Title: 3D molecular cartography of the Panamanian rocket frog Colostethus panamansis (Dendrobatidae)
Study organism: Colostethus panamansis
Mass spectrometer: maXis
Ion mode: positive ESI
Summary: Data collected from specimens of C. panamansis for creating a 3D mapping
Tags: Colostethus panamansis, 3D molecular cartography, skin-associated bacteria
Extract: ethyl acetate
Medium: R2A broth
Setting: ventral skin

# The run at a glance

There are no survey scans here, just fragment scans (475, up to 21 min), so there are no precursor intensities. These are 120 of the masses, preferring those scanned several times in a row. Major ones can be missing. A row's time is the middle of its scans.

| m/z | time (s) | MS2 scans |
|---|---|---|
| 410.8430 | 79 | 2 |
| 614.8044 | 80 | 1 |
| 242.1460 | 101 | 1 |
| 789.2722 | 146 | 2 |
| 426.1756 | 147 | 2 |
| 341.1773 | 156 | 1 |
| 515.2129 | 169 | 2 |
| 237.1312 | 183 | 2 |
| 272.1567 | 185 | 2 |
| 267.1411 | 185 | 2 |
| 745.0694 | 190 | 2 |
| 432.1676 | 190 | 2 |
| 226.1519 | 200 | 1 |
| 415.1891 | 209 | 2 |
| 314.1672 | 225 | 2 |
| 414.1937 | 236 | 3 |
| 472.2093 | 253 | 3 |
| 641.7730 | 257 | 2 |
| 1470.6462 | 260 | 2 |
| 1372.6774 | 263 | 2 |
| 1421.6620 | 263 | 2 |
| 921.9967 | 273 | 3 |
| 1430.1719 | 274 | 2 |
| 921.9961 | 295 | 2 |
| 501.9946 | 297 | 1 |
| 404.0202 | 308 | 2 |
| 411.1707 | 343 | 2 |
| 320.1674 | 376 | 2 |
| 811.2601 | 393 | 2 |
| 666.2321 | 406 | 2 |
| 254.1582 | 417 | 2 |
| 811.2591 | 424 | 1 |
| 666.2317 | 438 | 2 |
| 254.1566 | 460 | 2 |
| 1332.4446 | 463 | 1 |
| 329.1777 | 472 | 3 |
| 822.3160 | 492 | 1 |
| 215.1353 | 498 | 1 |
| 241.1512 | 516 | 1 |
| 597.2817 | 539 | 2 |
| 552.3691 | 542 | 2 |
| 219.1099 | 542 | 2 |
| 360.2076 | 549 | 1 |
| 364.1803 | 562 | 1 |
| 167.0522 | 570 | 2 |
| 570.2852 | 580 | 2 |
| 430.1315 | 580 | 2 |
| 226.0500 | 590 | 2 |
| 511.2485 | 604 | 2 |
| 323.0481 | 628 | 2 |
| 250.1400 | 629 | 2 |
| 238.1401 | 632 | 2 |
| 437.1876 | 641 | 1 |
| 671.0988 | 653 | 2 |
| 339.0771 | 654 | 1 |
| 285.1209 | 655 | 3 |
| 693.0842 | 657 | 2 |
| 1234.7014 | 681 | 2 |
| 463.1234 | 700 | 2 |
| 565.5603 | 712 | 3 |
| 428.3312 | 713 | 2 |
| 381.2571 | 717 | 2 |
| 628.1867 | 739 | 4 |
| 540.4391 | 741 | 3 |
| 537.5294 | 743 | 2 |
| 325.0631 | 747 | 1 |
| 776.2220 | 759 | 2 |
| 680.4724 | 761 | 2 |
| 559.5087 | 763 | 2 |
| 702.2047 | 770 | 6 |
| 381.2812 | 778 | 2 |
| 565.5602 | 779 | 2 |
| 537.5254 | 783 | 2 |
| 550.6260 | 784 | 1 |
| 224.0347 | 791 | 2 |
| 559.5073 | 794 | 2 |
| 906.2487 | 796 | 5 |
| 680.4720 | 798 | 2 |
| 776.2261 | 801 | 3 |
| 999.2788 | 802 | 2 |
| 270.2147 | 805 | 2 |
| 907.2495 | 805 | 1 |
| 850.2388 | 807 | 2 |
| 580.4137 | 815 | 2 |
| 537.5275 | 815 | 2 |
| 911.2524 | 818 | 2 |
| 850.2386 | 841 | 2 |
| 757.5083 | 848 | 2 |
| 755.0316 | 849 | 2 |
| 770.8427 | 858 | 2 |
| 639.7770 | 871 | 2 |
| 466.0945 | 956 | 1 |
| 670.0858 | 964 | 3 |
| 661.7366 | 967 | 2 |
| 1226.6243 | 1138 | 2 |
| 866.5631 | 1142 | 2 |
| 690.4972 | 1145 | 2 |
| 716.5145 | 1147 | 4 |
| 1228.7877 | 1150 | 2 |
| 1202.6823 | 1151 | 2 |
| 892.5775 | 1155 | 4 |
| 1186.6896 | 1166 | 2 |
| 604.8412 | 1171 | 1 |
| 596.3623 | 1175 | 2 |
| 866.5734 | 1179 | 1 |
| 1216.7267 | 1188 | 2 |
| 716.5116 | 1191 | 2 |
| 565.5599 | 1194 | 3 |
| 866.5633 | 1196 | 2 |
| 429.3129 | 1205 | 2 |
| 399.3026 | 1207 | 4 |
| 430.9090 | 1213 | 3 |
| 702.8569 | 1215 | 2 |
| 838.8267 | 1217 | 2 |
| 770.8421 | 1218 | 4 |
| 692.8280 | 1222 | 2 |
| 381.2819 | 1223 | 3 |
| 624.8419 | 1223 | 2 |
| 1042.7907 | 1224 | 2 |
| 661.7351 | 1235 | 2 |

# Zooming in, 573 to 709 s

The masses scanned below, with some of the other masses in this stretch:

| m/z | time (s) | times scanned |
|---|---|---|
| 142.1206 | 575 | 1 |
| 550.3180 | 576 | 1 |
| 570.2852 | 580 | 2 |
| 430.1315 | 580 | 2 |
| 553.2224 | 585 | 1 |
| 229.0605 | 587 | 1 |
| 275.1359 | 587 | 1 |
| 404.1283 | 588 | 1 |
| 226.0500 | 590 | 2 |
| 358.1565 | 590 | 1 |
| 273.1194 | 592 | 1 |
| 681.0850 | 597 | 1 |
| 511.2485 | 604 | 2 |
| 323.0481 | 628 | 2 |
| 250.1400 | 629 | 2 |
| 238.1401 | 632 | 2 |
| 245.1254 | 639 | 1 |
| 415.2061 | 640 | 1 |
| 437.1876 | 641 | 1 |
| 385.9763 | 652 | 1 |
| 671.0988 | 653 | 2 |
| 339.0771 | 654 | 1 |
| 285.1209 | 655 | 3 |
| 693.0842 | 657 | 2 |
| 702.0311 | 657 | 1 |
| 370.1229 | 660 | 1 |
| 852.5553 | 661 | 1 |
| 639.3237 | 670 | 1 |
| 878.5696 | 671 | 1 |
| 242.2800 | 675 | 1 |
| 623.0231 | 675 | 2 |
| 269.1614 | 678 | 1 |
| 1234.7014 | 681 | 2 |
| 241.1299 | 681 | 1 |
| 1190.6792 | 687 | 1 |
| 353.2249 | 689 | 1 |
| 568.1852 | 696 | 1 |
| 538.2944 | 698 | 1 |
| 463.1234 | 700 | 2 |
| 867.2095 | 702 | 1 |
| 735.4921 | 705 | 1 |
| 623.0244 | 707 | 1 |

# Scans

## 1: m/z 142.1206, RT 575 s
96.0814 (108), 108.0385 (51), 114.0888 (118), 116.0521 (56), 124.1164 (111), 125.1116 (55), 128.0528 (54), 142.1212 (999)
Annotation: Likely formula C8H15NO ([M+H]+, ion C8H16NO+).

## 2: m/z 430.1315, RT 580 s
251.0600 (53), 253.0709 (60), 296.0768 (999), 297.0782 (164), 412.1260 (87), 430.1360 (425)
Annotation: Likely O=c1[nH]c(=O)c2nc(-c3c[nH]c4ccccc34)c(=O)n(CC(O)C(O)C(O)CO)c2[nH]1 (C19H19N5O7, [M+H]+). (p = 0.71). Likely class: Pteridines and derivatives.
Candidates for C19H19N5O7 [M+H]+, with the chance of each:
  O=c1[nH]c(=O)c2nc(-c3c[nH]c4ccccc34)c(=O)n(CC(O)C(O)C(O)CO)c2[nH]1 (0.71)
  something else (0.29)

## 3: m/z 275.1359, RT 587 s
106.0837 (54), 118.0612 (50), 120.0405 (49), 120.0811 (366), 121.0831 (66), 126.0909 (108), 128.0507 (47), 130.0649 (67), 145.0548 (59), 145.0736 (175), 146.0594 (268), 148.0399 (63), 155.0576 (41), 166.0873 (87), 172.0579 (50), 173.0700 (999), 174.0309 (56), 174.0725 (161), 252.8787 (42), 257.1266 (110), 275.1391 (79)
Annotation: Formula candidates: C10H19N4O5+ 0.38; C8H24N2O6P+ 0.10. Precursor loses H2O to 257.1266.

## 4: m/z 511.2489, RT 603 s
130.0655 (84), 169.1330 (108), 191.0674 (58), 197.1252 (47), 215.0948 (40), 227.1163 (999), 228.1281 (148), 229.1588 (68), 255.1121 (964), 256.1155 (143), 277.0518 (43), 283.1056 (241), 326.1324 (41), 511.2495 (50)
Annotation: Formula candidates: C21H39N2O12+ 0.10.

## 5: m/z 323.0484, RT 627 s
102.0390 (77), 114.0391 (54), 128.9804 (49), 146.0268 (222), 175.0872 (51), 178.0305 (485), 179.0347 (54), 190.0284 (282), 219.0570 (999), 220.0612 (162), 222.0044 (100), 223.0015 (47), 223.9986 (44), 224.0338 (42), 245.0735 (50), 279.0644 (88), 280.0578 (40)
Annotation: [M+H]+ of C14H14N2O3S2; best candidate, uncertain: CN1C(C(=O)O)CSC1c1csc(-c2ccccc2O)n1. (p = 0.69). Likely class: Carboxylic acids and derivatives.
Candidates for C14H14N2O3S2 [M+H]+, with the chance of each:
  CN1C(C(=O)O)CSC1c1csc(-c2ccccc2O)n1 (0.69)
  something else (0.31)

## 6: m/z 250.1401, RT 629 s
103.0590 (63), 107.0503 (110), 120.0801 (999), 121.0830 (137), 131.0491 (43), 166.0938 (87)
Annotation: Formula candidates: C9H20N3O5+ 0.31.

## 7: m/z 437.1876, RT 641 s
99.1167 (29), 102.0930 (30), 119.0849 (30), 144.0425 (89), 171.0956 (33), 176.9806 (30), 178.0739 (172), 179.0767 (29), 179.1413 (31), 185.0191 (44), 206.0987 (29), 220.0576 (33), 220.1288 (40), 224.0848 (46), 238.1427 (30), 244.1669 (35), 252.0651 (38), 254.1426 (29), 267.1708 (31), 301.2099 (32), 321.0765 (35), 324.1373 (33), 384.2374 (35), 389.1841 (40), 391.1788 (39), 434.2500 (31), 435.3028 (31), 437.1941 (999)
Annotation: Precursor loses CH2O2 to 391.1788, CH4S to 389.1841. Small ions: 102.0930 C5H12NO+, 99.1167 C7H15+.

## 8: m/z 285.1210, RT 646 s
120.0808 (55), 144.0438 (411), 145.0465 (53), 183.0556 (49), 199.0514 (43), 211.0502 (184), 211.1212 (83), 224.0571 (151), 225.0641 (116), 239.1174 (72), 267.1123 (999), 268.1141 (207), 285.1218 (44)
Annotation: [M+H]+ of C16H16N2O3; a weak lead is CC(C)Cc1nc(C(=O)O)c(-c2c[nH]c3ccccc23)o1 or something close to it. (p = 0.51). Likely class: Indoles and derivatives.
Candidates for C16H16N2O3 [M+H]+, with the chance of each:
  CC(C)Cc1nc(C(=O)O)c(-c2c[nH]c3ccccc23)o1 (0.39)
  2-butyl-5-indol-1-yl-1,3-oxazole-4-carboxylic acid, CCCCc1nc(C(=O)O)c(-n2ccc3ccccc32)o1 (0.03)
  something else (0.58)

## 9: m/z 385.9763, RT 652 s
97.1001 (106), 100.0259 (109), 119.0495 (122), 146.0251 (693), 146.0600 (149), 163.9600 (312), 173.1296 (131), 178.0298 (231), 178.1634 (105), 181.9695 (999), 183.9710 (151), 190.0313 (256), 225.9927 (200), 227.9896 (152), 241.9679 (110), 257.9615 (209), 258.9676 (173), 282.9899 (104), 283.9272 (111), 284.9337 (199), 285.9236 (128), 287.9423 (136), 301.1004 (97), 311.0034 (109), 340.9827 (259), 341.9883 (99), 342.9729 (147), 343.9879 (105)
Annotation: Formula candidates: C14H10Cl2N3O4S+ 0.10. Precursor loses HNCO to 342.9729. Small ions: 97.1001 C7H13+.

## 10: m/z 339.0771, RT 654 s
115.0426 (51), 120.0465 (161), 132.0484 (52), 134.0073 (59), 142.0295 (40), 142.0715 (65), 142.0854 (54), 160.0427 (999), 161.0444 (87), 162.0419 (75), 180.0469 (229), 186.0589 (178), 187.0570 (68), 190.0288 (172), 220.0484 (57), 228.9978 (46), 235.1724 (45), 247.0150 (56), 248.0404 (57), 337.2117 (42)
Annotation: Formula candidates: C13H15N4O5S+ 0.16.

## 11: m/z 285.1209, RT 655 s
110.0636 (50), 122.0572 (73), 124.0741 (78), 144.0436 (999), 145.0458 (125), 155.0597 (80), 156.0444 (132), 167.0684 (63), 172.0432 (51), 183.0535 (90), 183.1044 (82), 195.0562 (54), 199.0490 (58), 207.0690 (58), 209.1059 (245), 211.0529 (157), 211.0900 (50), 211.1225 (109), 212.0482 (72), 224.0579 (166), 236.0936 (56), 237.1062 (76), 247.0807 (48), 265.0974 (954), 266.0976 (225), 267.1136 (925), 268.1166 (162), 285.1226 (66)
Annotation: Likely formula C16H16N2O3 ([M+H]+, ion C16H17N2O3+). A better scan would help confirm this. (p = 0.81).
Candidates for C16H16N2O3 [M+H]+, with the chance of each:
  CC(C)Cc1nc(C(=O)O)c(-c2c[nH]c3ccccc23)o1 (0.31)
  2-butyl-5-indol-1-yl-1,3-oxazole-4-carboxylic acid, CCCCc1nc(C(=O)O)c(-n2ccc3ccccc32)o1 (0.03)
  something else (0.66)

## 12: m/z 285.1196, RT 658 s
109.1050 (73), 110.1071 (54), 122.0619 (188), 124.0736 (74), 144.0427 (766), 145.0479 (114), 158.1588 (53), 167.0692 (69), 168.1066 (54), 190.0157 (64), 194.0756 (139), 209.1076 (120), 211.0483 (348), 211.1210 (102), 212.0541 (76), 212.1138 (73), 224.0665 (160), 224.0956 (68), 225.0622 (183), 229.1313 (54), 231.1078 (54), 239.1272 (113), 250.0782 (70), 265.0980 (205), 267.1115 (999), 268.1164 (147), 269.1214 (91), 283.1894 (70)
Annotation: Formula candidates: C11H17N4O5+ 0.41. Precursor loses C2H2O3 to 211.1210.

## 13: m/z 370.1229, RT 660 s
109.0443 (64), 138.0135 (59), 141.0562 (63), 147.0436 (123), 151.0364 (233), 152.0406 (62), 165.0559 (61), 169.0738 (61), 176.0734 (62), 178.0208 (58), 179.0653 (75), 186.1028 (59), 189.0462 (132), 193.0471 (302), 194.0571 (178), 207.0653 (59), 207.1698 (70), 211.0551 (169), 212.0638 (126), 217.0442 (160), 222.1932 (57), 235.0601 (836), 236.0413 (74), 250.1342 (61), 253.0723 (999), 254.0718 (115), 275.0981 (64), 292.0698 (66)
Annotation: Formula candidates: C19H20N3O3S+ 0.53. Top candidate: [M+H]+ of C19H19N3O3S.

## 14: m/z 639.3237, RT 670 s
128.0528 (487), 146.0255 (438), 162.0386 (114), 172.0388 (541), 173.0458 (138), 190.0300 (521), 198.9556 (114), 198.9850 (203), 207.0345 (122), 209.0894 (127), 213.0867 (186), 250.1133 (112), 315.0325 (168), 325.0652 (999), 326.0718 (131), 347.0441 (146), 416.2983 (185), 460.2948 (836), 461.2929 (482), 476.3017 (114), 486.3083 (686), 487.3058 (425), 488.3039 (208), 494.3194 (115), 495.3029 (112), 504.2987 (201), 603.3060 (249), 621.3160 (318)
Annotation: Formula candidates: C35H47N2O9+ 0.23. Precursor loses H2O to 621.3160, 2 H2O to 603.3060.

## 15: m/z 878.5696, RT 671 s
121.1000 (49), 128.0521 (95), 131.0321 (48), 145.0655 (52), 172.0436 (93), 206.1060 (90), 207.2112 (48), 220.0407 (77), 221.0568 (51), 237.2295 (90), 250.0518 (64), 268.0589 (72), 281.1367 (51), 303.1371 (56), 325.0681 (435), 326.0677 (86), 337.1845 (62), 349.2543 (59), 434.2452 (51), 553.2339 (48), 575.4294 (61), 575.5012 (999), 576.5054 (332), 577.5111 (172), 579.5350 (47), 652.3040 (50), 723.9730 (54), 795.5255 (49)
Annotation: Tentatively the lipid PI 36:3 (C45H81O13P, [M+NH4]+). A better scan would help confirm this. (p = 0.69)

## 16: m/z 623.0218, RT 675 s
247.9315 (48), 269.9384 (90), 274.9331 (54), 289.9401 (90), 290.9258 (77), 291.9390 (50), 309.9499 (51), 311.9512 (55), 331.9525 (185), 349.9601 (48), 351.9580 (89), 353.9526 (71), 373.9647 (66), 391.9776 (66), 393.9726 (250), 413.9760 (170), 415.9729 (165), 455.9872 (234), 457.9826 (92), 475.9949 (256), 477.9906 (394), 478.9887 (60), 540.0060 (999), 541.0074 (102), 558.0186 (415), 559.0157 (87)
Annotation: Likely inorganic or metal-containing ion. (p = 0.80)

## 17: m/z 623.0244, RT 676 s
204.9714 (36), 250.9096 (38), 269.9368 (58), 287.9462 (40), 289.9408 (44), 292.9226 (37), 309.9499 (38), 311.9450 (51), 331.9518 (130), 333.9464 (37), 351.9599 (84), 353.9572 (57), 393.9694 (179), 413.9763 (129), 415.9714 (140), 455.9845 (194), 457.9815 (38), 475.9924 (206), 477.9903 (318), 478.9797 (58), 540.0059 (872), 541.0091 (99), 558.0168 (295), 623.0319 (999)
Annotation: Likely inorganic or metal-containing ion. (p = 0.80)

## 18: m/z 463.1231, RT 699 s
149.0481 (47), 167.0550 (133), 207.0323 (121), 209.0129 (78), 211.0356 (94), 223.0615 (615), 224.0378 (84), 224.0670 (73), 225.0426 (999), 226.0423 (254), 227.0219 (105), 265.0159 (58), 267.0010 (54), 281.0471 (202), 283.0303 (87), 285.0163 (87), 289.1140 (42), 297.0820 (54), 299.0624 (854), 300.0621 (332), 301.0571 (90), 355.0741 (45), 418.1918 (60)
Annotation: Likely siloxane background ion. (p = 0.95)

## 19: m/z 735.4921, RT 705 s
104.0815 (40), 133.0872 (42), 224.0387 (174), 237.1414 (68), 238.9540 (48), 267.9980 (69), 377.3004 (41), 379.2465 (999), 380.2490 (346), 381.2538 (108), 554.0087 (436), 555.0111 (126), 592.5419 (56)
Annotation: Tentative composition C40H73NaO8P+. Another ion of the same compound would help confirm this. (p = 0.74)

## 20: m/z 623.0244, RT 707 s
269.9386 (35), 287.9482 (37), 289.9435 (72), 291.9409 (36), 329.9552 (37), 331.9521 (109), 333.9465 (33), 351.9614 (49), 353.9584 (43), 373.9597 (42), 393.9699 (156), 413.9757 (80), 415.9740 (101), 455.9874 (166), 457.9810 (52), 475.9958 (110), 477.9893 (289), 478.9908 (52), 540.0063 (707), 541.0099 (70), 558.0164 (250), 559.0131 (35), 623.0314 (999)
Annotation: Likely inorganic or metal-containing ion. (p = 0.80)

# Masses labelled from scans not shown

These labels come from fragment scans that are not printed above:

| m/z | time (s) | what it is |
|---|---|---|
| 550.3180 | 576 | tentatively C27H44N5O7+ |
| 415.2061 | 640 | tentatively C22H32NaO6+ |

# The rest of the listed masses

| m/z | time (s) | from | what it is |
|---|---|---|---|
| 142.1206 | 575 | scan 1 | probably C8H15NO [M+H]+ |
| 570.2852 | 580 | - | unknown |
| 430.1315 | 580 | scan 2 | likely O=c1[nH]c(=O)c2nc(-c3c[nH]c4ccccc34)c(=O)n(CC(O)C(O)C(O)CO)c2[nH]1, C19H19N5O7 [M+H]+ |
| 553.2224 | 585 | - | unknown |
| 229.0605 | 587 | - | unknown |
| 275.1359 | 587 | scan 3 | unknown |
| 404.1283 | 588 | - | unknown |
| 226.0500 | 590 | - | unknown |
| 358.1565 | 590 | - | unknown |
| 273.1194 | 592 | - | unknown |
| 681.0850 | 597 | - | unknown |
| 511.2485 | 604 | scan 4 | unknown |
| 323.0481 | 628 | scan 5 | tentatively CN1C(C(=O)O)CSC1c1csc(-c2ccccc2O)n1, C14H14N2O3S2 [M+H]+ |
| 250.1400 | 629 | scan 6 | unknown |
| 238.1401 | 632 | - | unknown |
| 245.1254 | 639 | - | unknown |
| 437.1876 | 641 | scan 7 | unknown |
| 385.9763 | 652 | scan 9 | unknown |
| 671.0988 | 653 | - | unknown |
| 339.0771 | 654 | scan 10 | unknown |
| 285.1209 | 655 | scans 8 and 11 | tentatively CC(C)Cc1nc(C(=O)O)c(-c2c[nH]c3ccccc23)o1 or an isomer, C16H16N2O3 [M+H]+ |
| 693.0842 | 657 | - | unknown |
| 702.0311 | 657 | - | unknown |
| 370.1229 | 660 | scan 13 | unknown |
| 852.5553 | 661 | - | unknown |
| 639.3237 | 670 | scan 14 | unknown |
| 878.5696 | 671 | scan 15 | tentatively PI 36:3, C45H81O13P [M+NH4]+ |
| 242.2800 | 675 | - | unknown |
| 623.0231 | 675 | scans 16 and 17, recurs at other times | probably an inorganic or metal-containing ion (perhaps background, or a peak's tail) |
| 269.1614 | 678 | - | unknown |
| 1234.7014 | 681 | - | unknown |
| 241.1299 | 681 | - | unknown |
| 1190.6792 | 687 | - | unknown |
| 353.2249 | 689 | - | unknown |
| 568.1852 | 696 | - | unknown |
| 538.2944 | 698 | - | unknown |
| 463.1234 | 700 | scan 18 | probably a siloxane background ion |
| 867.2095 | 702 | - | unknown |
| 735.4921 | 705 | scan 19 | tentatively C40H73NaO8P+ |
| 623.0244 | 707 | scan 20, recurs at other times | probably an inorganic or metal-containing ion (perhaps background, or a peak's tail) |